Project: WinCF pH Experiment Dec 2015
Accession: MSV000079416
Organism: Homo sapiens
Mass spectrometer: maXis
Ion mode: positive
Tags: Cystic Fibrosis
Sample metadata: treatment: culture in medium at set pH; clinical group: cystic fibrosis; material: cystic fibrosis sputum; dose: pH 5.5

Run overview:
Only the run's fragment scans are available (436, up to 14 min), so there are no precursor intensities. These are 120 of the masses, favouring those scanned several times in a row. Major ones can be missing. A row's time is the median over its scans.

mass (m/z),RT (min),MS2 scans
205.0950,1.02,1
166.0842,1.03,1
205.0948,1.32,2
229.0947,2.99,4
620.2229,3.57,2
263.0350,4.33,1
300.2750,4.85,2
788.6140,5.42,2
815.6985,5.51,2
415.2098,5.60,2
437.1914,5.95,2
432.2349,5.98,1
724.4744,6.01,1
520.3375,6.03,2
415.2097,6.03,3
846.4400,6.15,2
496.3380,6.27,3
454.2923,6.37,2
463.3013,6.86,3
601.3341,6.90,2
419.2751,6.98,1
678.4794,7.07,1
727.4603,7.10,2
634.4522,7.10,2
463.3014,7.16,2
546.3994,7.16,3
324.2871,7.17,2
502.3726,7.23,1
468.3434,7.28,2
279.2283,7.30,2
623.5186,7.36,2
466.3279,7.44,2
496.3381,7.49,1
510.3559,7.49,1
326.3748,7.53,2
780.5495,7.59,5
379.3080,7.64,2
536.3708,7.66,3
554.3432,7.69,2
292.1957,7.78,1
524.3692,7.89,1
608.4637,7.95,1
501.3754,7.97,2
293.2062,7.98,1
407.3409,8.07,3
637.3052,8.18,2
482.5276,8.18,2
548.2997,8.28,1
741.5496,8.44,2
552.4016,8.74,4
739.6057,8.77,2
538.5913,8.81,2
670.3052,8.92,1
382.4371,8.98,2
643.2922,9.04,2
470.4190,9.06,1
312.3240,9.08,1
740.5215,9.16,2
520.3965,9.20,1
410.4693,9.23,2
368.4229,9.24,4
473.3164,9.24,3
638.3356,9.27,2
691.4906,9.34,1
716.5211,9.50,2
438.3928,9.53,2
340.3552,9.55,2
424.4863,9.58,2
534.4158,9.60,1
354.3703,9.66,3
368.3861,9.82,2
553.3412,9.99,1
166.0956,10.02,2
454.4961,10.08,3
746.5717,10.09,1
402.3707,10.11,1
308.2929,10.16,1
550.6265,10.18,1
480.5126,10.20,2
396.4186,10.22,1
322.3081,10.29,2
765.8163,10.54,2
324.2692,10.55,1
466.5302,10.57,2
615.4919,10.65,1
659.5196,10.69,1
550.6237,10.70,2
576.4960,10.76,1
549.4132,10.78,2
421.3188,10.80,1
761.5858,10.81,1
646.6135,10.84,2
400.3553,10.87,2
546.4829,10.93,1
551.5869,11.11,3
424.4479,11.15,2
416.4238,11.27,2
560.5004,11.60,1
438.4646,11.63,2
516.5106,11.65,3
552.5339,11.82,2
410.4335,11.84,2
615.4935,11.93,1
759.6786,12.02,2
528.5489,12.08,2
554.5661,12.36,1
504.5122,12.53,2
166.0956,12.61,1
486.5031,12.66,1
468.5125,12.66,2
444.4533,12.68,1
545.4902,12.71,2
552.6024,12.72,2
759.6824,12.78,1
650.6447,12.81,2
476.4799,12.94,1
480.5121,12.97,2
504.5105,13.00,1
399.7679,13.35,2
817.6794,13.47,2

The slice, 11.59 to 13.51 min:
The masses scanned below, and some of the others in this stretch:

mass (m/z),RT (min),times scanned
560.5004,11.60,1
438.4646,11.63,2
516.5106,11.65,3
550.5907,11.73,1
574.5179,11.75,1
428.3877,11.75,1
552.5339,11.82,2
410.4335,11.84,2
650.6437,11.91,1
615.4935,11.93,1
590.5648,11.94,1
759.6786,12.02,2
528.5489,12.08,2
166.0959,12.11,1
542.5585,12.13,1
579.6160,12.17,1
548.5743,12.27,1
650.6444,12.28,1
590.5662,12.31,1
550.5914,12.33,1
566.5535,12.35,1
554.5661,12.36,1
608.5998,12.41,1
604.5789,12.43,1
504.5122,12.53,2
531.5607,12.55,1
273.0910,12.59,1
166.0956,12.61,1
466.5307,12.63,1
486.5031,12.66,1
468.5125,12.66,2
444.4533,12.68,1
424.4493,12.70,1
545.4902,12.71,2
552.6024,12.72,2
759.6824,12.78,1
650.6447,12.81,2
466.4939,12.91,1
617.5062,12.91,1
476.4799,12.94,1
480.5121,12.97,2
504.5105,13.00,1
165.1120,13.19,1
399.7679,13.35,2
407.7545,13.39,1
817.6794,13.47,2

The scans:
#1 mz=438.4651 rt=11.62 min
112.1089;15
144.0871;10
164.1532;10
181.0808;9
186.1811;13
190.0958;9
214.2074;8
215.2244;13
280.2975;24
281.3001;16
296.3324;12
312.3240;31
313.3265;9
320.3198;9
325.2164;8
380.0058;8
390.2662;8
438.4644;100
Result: Best ion formula, uncertain: C29H60NO+.

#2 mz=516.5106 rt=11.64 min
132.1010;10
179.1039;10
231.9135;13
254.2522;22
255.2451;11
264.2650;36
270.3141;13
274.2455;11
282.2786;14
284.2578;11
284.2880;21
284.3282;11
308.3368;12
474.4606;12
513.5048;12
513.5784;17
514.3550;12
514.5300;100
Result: Best ion formula, uncertain: C35H66NO+. Much of the strong signal is not assigned to this ion.

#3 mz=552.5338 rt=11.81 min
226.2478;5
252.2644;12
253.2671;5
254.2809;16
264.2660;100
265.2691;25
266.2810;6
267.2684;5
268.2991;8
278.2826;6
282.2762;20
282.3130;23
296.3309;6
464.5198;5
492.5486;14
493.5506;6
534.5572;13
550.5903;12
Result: Fragments are those of a ceramide. Mass fits Cer 18:1;O2/17:0, C35H69NO3, as [M+H]+. Double-bond positions are not determined.
Peaks: m/z 464.5198 C32H66N+; m/z 296.3309 C20H42N+; m/z 282.3130 C19H40N+; m/z 282.2762 C18H36NO+; m/z 278.2826 C19H36N+; m/z 268.2991 C18H38N+; m/z 267.2684 C18H35O+; m/z 264.2660 C18H34N+

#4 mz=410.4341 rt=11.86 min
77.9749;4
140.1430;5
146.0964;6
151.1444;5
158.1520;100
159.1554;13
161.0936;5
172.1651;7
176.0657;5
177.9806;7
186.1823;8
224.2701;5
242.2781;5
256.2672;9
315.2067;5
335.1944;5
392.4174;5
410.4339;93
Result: Best ion formula, uncertain: C27H56NO+. A better scan would help confirm this. Much of the strong signal is not assigned to this ion.

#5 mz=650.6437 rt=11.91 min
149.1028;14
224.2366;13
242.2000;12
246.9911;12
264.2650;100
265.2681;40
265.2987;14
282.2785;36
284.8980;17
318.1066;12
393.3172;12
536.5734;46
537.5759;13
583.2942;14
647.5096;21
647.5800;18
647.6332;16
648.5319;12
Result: Level 3: Cer 18:1;O2/24:0 | C42H83NO3 | [M+H]+. Double-bond positions are not determined.
Peaks: m/z 536.5734 C36H74NO+; m/z 282.2785 C18H36NO+; m/z 224.2366 C15H30N+

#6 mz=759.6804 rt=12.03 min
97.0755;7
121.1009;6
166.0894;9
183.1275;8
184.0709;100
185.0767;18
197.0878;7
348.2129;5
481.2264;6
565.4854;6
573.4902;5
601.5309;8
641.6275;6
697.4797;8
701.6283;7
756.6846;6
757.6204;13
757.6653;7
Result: By mass alone: 121.1009 C9H13+, 97.0755 C5H9N2+. No confident formula. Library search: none.

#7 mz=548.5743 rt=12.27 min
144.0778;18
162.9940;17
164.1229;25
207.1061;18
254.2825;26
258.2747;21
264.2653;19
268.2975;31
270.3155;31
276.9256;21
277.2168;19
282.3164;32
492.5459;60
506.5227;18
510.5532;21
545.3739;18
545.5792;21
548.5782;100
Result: Candidate ion formulas, none certain: C37H74NO+ 0.26. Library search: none.

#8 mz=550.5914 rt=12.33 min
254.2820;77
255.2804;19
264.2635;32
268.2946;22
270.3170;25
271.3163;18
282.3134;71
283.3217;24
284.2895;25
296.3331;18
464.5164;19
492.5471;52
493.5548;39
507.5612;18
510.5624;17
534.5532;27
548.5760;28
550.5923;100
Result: Candidate ion formulas, none certain: C37H76NO+ 0.61. Top candidate: [M+H]+ of C37H75NO. Assuming C37H76NO+: assigned ions: 510.5624 C34H72NO+, 492.5471 C34H70N+, 464.5164 C32H66N+, 282.3134 C19H40N+, 254.2820 C17H36N+. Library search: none.

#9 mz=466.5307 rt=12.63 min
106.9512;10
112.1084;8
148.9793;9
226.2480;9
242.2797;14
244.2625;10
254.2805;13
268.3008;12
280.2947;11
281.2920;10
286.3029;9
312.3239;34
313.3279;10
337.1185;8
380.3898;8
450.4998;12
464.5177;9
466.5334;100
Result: Best ion formula, uncertain: C32H68N+. A better scan would help confirm this.

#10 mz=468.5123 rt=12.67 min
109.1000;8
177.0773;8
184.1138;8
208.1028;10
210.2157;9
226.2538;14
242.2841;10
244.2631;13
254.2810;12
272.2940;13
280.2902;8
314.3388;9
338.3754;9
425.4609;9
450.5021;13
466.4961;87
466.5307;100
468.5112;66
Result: Best ion formula, uncertain: C31H66NO+. A better scan would help confirm this.

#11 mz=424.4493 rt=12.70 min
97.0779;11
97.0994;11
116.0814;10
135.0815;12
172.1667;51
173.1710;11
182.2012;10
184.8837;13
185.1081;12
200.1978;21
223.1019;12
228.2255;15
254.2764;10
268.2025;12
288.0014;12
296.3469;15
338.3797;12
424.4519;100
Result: Best ion formula, uncertain: C28H58NO+. A better scan would help confirm this. Much of the strong signal is not assigned to this ion.

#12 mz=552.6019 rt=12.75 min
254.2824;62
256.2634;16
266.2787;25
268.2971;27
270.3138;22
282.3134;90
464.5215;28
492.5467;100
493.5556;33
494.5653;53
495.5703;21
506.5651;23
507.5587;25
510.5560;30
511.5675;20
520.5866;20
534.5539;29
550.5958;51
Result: Best ion formula, uncertain: C37H78NO+. A better scan would help confirm this.
Peaks: m/z 510.5560 C34H72NO+; m/z 506.5651 C35H72N+; m/z 494.5653 C34H72N+; m/z 492.5467 C34H70N+; m/z 282.3134 C19H40N+; m/z 270.3138 C18H40N+; m/z 268.2971 C18H38N+; m/z 256.2634 C16H34NO+; m/z 254.2824 C17H36N+

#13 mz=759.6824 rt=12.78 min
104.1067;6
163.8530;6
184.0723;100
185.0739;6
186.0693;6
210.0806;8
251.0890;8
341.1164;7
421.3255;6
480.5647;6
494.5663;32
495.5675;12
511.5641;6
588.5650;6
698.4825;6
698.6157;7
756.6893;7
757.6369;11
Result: By mass alone: 104.1067 C5H14NO+. No confident formula. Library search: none.

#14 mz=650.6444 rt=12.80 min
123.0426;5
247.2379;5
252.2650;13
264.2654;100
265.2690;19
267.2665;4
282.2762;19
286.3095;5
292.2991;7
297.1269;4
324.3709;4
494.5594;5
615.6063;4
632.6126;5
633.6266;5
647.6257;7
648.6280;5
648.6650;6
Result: Level 3: Cer 18:1;O2/24:0 | C42H83NO3 | [M+H]+.
Peaks: m/z 615.6063 C42H79O2+; m/z 292.2991 C20H38N+; m/z 286.3095 C18H40NO+; m/z 282.2762 C18H36NO+; m/z 123.0426 C7H7O2+

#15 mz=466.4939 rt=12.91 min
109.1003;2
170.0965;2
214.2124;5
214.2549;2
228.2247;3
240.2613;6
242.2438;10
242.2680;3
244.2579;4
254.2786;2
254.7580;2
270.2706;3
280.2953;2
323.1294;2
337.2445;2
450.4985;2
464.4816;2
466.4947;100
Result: Best ion formula, uncertain: C31H64NO+. A better scan would help confirm this.

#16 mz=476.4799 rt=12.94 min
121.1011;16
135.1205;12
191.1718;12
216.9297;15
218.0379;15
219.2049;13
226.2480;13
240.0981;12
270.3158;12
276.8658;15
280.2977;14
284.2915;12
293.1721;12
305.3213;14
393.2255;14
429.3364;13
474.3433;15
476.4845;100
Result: Best ion formula, uncertain: C32H62NO+. Much of the strong signal is not assigned to this ion.

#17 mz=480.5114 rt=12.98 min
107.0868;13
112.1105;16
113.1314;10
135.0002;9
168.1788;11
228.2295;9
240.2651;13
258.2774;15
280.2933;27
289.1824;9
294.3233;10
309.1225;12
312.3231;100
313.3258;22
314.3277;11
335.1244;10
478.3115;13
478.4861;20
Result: Best ion formula, uncertain: C32H66NO+.

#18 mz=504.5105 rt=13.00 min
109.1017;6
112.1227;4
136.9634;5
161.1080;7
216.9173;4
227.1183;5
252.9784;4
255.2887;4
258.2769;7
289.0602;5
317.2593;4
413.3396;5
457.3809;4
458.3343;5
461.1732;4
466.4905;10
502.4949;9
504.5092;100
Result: Best ion formula, uncertain: C32H67NNaO+. This ion alone may not settle the call.

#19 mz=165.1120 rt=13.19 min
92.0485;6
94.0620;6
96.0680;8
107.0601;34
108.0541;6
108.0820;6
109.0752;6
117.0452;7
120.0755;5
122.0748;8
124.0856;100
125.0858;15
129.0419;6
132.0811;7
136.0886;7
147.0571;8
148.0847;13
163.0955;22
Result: The ion is C8H13N4+. A better scan would help confirm this.
Peaks: m/z 124.0856 C6H10N3+; m/z 109.0752 C6H9N2+; m/z 108.0541 C5H6N3+; m/z 107.0601 C6H7N2+; m/z 92.0485 C6H6N+

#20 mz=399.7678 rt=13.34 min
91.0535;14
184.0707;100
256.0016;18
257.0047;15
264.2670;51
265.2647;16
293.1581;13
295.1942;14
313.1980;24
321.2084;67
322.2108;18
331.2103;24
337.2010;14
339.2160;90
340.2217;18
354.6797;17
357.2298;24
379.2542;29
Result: By mass alone: 91.0535 C7H7+. No confident formula. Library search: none.

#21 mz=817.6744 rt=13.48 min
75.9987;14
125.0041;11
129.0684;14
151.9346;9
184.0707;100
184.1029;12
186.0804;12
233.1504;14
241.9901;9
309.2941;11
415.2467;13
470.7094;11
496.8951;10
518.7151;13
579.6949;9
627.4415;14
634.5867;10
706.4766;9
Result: Best ion formula, uncertain: C46H94N2O7P+.

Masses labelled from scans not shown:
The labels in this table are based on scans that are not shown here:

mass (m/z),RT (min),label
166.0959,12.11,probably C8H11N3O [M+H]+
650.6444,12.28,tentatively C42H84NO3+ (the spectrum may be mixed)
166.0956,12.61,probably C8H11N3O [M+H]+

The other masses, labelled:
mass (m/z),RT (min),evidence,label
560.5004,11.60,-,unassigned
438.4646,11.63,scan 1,tentatively C29H60NO+
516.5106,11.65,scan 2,tentatively C35H66NO+ (the spectrum may be mixed)
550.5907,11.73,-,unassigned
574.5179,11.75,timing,probably [M+Na]+ of the molecule that gives 552.5339 (Cer 18:1;O2/17:0)
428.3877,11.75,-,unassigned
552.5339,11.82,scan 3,"Cer 18:1;O2/17:0, C35H69NO3 [M+H]+"
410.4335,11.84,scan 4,tentatively C27H56NO+ (the spectrum may be mixed)
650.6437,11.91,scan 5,"Cer 18:1;O2/24:0, C42H83NO3 [M+H]+"
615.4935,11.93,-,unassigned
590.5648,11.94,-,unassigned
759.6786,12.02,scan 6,unassigned
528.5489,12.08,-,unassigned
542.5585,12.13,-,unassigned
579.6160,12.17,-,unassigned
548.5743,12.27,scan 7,unassigned
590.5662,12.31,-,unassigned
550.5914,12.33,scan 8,unassigned
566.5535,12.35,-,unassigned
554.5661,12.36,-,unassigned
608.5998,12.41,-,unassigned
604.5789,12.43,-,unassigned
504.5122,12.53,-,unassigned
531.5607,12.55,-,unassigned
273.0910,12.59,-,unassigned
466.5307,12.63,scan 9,tentatively C32H68N+
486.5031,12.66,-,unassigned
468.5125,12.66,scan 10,tentatively C31H66NO+
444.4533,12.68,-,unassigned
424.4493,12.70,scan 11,tentatively C28H58NO+ (the spectrum may be mixed)
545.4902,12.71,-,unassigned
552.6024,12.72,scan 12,tentatively C37H78NO+
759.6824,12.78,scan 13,unassigned
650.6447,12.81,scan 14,"Cer 18:1;O2/24:0, C42H83NO3 [M+H]+"
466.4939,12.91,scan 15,tentatively C31H64NO+
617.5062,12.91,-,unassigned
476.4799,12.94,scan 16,tentatively C32H62NO+ (the spectrum may be mixed)
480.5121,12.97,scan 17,tentatively C32H66NO+
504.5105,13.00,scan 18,tentatively C32H67NNaO+
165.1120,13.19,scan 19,probably C8H13N4+
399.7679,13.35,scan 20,unassigned
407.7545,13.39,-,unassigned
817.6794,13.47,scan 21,tentatively C46H94N2O7P+

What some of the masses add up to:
- At 11.82 min, 2 masses probably come from one molecule, Cer 18:1;O2/17:0 (C35H69NO3): 552.5339 [M+H]+ and 574.5179 [M+Na]+.